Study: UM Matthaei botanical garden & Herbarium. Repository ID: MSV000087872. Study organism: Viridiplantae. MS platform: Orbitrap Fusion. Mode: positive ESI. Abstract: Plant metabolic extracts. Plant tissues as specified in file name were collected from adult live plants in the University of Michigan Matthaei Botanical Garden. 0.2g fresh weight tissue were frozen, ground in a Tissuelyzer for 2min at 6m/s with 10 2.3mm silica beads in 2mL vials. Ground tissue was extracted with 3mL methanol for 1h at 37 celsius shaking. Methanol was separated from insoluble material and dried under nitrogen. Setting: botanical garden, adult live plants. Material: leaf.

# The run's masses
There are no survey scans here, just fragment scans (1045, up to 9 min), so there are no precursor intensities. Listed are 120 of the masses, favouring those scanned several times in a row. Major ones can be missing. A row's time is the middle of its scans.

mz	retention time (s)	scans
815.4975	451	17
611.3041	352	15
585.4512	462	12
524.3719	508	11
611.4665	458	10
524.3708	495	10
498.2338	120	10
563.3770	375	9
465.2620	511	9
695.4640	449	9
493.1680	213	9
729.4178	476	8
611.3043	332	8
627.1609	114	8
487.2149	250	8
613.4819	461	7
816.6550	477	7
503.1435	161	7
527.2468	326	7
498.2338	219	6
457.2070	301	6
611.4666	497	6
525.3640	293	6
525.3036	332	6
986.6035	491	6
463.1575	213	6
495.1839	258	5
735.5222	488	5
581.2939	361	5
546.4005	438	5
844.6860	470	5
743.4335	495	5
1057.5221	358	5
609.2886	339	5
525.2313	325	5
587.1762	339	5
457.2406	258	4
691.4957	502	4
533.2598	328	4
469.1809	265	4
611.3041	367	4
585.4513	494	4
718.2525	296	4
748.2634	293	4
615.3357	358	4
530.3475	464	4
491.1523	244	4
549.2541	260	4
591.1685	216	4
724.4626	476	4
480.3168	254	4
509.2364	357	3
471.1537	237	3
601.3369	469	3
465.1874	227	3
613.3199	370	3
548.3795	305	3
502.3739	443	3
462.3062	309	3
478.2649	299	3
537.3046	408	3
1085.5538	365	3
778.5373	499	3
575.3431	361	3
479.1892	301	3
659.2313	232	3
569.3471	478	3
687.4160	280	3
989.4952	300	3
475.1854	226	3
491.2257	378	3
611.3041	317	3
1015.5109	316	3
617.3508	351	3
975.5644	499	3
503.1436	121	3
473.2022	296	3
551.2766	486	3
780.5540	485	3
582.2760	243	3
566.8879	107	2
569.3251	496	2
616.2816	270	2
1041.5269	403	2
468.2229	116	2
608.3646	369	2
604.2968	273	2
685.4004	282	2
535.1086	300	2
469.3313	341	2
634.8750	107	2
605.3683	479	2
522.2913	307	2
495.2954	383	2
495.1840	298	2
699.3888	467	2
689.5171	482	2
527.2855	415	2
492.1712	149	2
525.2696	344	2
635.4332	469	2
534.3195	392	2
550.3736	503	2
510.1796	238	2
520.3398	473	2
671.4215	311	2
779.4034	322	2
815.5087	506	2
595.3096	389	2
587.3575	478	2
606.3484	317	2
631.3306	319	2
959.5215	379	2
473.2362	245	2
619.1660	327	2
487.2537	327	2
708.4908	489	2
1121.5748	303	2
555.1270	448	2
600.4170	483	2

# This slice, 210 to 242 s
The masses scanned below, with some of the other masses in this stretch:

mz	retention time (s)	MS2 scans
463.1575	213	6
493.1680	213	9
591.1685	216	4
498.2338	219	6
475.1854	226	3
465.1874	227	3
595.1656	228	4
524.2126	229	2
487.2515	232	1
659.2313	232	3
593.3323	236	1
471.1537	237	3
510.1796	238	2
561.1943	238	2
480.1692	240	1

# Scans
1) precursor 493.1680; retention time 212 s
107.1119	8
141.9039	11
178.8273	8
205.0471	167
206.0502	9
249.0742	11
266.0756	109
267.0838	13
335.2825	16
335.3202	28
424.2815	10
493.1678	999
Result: Likely formula C22H30O11 ([M+Na]+, ion C22H30NaO11+). This scan alone may not settle the call. Confidence 0.81.
Annotated peaks: 205.0471 C9H10NaO4+; 249.0742 C11H14NaO5+; 267.0838 C11H16NaO6+; 493.1678 C22H30NaO11+ (precursor)
Chance of each structure for C22H30O11 [M+Na]+: COc1cc(C(O)C(CO)Oc2c(OC)cc(C(O)C(O)CO)cc2OC)cc(OC)c1O (in silico) 0.11; other 0.89

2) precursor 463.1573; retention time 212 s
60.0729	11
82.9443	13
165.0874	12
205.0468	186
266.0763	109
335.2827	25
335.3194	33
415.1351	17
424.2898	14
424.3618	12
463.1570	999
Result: Composition C21H28NaO10+; not identified further. This scan alone may not settle the call.

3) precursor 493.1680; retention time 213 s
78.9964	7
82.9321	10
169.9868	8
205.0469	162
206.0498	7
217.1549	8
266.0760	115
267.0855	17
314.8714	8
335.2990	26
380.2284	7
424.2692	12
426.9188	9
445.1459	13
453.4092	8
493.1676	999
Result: Best ion formula, uncertain: C22H30NaO11+. This scan alone may not settle the call.

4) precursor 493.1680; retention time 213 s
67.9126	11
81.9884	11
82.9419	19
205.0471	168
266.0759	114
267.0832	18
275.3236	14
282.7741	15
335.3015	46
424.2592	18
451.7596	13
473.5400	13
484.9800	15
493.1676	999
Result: Likely formula C22H30O11 ([M+Na]+, ion C22H30NaO11+). This scan alone may not settle the call. Confidence 0.81.
Annotated peaks: 205.0471 C9H10NaO4+; 266.0759 C11H15NaO6+•; 493.1676 C22H30NaO11+ (precursor)
Chance of each structure for C22H30O11 [M+Na]+: COc1cc(C(O)C(CO)Oc2c(OC)cc(C(O)C(O)CO)cc2OC)cc(OC)c1O (in silico) 0.11; other 0.89

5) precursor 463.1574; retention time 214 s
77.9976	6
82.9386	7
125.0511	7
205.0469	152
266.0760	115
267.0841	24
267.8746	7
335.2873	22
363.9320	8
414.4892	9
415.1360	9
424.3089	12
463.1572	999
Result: [M+Na]+ of C21H28O10; best candidate, uncertain: COc1cc(C(O)C(CO)Oc2c(OC)cc(C(O)C(O)CO)cc2OC)ccc1O. Confidence 0.59.
Annotated peaks: 205.0469 C9H10NaO4+; 266.0760 C11H15NaO6+•; 267.0841 C11H16NaO6+ loss of C10H12O4; 415.1360 C20H24NaO8+ loss of CH4O2; 463.1572 C21H28NaO10+ (precursor)
Chance of each structure for C21H28O10 [M+Na]+: COc1cc(C(O)C(CO)Oc2c(OC)cc(C(O)C(O)CO)cc2OC)ccc1O 0.59; other 0.41

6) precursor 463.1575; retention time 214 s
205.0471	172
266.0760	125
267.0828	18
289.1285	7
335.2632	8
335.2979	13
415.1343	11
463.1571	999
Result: [M+Na]+ of C21H28O10; best candidate, uncertain: COc1cc(C(O)C(CO)Oc2c(OC)cc(C(O)C(O)CO)cc2OC)ccc1O. Confidence 0.60.
Annotated peaks: 205.0471 C9H10NaO4+; 266.0760 C11H15NaO6+•; 463.1571 C21H28NaO10+ (precursor)
Chance of each structure for C21H28O10 [M+Na]+: COc1cc(C(O)C(CO)Oc2c(OC)cc(C(O)C(O)CO)cc2OC)ccc1O 0.60; other 0.40

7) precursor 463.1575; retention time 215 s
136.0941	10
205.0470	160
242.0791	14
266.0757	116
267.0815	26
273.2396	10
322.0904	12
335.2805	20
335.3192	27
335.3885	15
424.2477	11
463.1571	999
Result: Composition C21H28NaO10+; not identified further. This scan alone may not settle the call.

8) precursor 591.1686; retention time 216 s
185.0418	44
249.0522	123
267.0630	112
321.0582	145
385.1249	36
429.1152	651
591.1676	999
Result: [M+Na]+ of C26H32O14; a weak lead is O=C(OCc1ccccc1)c1c(OC2OC(CO)C(O)C(O)C2O)cccc1OC1OC(CO)C(O)C(O)C1O or something close to it. Confidence 0.51. Likely class: Organooxygen compounds.
Annotated peaks: 249.0522 C14H10NaO3+; 267.0630 C14H12NaO4+; 321.0582 C13H14NaO8+; 429.1152 C20H22NaO9+ loss of C6H10O5; 591.1676 C26H32NaO14+ (precursor)
Chance of each structure for C26H32O14 [M+Na]+: O=C(OCc1ccccc1)c1c(OC2OC(CO)C(O)C(O)C2O)cccc1OC1OC(CO)C(O)C(O)C1O 0.12; O=C(OCc1ccccc1)c1cccc(OC2OC(CO)C(O)C(O)C2O)c1OC1OC(CO)C(O)C(O)C1O 0.11; other 0.77

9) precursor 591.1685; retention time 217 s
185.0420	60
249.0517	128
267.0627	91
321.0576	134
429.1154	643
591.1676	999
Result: [M+Na]+ of C26H32O14; a weak lead is O=C(OCc1ccccc1)c1c(OC2OC(CO)C(O)C(O)C2O)cccc1OC1OC(CO)C(O)C(O)C1O or something close to it. Confidence 0.51. Likely class: Organooxygen compounds.
Annotated peaks: 185.0420 C6H10NaO5+; 267.0627 C14H12NaO4+; 429.1154 C20H22NaO9+ loss of C6H10O5; 591.1676 C26H32NaO14+ (precursor)
Chance of each structure for C26H32O14 [M+Na]+: O=C(OCc1ccccc1)c1c(OC2OC(CO)C(O)C(O)C2O)cccc1OC1OC(CO)C(O)C(O)C1O 0.12; O=C(OCc1ccccc1)c1cccc(OC2OC(CO)C(O)C(O)C2O)c1OC1OC(CO)C(O)C(O)C1O 0.11; other 0.77

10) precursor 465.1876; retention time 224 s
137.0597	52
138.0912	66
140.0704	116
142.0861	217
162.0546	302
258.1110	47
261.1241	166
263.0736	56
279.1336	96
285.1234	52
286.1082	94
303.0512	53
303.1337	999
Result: Likely formula C22H28N2O9 ([M+H]+, ion C22H29N2O9+). This scan alone may not settle the call. Confidence 0.86.
Annotated peaks: 137.0597 C8H9O2+; 138.0912 C8H12NO+; 140.0704 C7H10NO2+; 142.0861 C7H12NO2+; 261.1241 C14H17N2O3+; 285.1234 C16H17N2O3+ loss of C6H12O6; 286.1082 C16H16NO4+ loss of C6H13NO5; 303.0512 C15H11O7+ loss of C7H18N2O2; 303.1337 C16H19N2O4+ loss of C6H10O5

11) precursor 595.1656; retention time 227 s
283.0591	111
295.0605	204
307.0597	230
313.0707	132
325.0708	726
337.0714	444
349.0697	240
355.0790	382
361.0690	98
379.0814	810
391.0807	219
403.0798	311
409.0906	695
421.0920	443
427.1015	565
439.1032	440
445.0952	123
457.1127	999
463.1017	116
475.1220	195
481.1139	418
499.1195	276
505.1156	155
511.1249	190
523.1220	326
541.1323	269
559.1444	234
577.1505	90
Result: Composition C27H31O15+; not identified further. This scan alone may not settle the call.

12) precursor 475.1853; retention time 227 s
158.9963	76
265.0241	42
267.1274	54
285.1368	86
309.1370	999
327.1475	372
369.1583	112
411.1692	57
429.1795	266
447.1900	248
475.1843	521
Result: Best ion formula, uncertain: C25H28N2NaO6+. This ion alone may not settle the call. Confidence 0.63.
Annotated peaks: 285.1368 C18H18N2Na+ loss of C7H10O6; 309.1370 C20H18N2Na+ loss of C5H10O6; 327.1475 C20H20N2NaO+ loss of C5H8O5; 369.1583 C22H22N2NaO2+ loss of C3H6O4; 411.1692 C24H24N2NaO3+ loss of CH2O2 + H2O; 429.1795 C24H26N2NaO4+ loss of CH2O2; 447.1900 C24H28N2NaO5+ loss of CO; 475.1843 C25H28N2NaO6+ (precursor)

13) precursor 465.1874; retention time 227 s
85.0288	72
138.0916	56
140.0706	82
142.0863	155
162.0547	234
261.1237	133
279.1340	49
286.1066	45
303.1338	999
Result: Likely formula C22H28N2O9 ([M+H]+, ion C22H29N2O9+). This scan alone may not settle the call. Confidence 0.89.
Annotated peaks: 85.0288 C4H5O2+; 138.0916 C8H12NO+; 140.0706 C7H10NO2+; 142.0863 C7H12NO2+; 261.1237 C14H17N2O3+; 279.1340 C14H19N2O4+ loss of C8H10O5; 303.1338 C16H19N2O4+ loss of C6H10O5

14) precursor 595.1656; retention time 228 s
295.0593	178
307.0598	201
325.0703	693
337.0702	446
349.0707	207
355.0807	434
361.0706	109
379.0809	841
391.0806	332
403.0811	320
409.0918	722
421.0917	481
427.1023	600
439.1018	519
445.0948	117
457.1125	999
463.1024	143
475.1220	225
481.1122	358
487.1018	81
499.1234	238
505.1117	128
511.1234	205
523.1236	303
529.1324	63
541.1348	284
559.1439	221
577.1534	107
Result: Composition C27H31O15+; not identified further. This scan alone may not settle the call.

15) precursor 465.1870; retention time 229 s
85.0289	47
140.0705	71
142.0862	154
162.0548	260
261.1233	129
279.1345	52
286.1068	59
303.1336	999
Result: Likely formula C22H28N2O9 ([M+H]+, ion C22H29N2O9+). This scan alone may not settle the call. Confidence 0.87.
Annotated peaks: 85.0289 C4H5O2+; 140.0705 C7H10NO2+; 142.0862 C7H12NO2+; 162.0548 C9H8NO2+; 261.1233 C14H17N2O3+; 279.1345 C14H19N2O4+ loss of C8H10O5; 303.1336 C13H21NO7+•

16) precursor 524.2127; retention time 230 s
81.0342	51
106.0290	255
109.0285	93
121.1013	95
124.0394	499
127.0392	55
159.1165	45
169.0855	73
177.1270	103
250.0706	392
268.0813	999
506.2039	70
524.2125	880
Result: Best ion formula, uncertain: C25H34NO11+. Confidence 0.81.
Annotated peaks: 81.0342 C5H5O+; 106.0290 C6H4NO+; 109.0285 C6H5O2+; 121.1013 C9H13+; 124.0394 C6H6NO2+; 127.0392 C6H7O3+; 506.2039 C25H32NO10+ loss of H2O; 524.2125 C25H34NO11+ (precursor)

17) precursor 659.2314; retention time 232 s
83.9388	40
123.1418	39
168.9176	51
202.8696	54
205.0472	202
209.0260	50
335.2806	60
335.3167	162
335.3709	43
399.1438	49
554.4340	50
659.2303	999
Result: Best ion formula, uncertain: C31H40NaO14+.

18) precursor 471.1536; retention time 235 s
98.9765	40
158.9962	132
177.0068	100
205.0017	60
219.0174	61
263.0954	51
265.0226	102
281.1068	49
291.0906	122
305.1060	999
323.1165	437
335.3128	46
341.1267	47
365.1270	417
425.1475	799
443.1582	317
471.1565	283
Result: Reads as iron adduct ion (FeC18H31N4O7+). Confidence 0.54.

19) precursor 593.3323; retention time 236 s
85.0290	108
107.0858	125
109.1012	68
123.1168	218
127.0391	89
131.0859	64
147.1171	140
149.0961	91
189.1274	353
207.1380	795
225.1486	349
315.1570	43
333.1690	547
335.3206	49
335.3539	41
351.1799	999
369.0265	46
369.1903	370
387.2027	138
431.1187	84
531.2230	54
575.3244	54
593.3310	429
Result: Best ion formula, uncertain: C32H49O10+. Confidence 0.81.
Annotated peaks: 85.0290 C4H5O2+; 107.0858 C8H11+; 109.1012 C8H13+; 123.1168 C9H15+; 127.0391 C6H7O3+; 131.0859 C10H11+; 147.1171 C11H15+; 149.0961 C10H13O+; 189.1274 C13H17O+; 207.1380 C13H19O2+; 225.1486 C13H21O3+; 387.2027 C19H31O8+; 575.3244 C32H47O9+ loss of H2O; 593.3310 C32H49O10+ (precursor)

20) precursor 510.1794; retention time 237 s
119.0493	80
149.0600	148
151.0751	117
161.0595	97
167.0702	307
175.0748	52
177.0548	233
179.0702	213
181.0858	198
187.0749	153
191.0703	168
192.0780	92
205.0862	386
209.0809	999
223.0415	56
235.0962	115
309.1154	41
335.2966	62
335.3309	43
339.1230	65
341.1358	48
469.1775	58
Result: Best ion formula, uncertain: C24H32NO9S+. Confidence 0.79.
Annotated peaks: 119.0493 C8H7O+; 149.0600 C9H9O2+; 151.0751 C9H11O2+; 161.0595 C10H9O2+; 167.0702 C9H11O3+; 177.0548 C10H9O3+; 179.0702 C10H11O3+; 181.0858 C10H13O3+; 191.0703 C11H11O3+; 205.0862 C12H13O3+; 209.0809 C11H13O4+; 309.1154 C16H21O4S+; 339.1230 C20H19O5+

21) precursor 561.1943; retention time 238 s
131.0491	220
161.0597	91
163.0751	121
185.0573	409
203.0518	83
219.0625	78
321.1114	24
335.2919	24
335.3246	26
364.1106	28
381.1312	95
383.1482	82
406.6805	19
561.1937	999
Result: [M+Na]+ of C26H34O12; a weak lead is COc1cc(C(O)C(CO)Oc2ccc(C=CCOC3OC(CO)C(O)C(O)C3O)cc2OC)ccc1O or something close to it. Confidence 0.51.
Annotated peaks: 131.0491 C9H7O+; 161.0597 C10H9O2+; 163.0751 C10H11O2+; 185.0573 C10H10NaO2+; 321.1114 C18H18NaO4+; 381.1312 C20H22NaO6+ loss of C6H12O6; 383.1482 C20H24NaO6+ loss of C6H10O6; 561.1937 C26H34NaO12+ (precursor)
Chance of each structure for C26H34O12 [M+Na]+: COc1cc(C(O)C(CO)Oc2ccc(C=CCOC3OC(CO)C(O)C(O)C3O)cc2OC)ccc1O 0.14; COc1cc(C(OC2OC(CO)C(O)C(O)C2O)C(CO)Oc2ccc(C=CCO)cc2OC)ccc1O 0.05; other 0.81

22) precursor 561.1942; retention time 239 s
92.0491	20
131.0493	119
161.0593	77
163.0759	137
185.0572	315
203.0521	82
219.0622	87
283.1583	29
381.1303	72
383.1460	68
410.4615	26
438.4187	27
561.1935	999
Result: Best ion formula, uncertain: C26H34NaO12+. This scan alone may not settle the call. Confidence 0.84.
Annotated peaks: 131.0493 C9H7O+; 163.0759 C10H11O2+; 185.0572 C10H10NaO2+; 561.1935 C26H34NaO12+ (precursor)

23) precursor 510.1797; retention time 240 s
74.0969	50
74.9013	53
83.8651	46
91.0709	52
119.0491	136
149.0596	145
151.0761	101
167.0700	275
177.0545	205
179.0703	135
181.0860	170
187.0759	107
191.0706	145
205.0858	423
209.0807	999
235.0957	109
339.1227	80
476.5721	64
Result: Best ion formula, uncertain: C24H32NO9S+. Confidence 0.79.
Annotated peaks: 74.0969 C4H12N+; 119.0491 C8H7O+; 149.0596 C9H9O2+; 151.0761 C9H11O2+; 177.0545 C10H9O3+; 179.0703 C10H11O3+; 181.0860 C10H13O3+; 187.0759 C12H11O2+; 191.0706 C11H11O3+; 205.0858 C12H13O3+; 209.0807 C11H13O4+; 339.1227 C20H19O5+

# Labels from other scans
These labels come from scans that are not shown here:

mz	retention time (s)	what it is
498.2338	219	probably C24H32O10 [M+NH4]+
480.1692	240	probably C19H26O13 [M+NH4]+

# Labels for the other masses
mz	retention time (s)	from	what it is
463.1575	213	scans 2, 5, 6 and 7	tentatively COc1cc(C(O)C(CO)Oc2c(OC)cc(C(O)C(O)CO)cc2OC)ccc1O, C21H28O10 [M+Na]+
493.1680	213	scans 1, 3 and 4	probably C22H30O11 [M+Na]+
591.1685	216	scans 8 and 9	tentatively O=C(OCc1ccccc1)c1c(OC2OC(CO)C(O)C(O)C2O)cccc1OC1OC(CO)C(O)C(O)C1O or an isomer, C26H32O14 [M+Na]+
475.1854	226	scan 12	tentatively C25H28N2NaO6+
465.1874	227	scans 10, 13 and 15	probably C22H28N2O9 [M+H]+
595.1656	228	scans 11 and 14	probably C27H31O15+
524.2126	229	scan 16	tentatively C25H34NO11+
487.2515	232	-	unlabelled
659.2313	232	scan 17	tentatively C31H40NaO14+
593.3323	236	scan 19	tentatively C32H49O10+
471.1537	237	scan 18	probably an iron adduct ion
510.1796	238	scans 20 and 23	tentatively C24H32NO9S+
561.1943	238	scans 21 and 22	tentatively COc1cc(C(O)C(CO)Oc2ccc(C=CCOC3OC(CO)C(O)C(O)C3O)cc2OC)ccc1O or an isomer, C26H34O12 [M+Na]+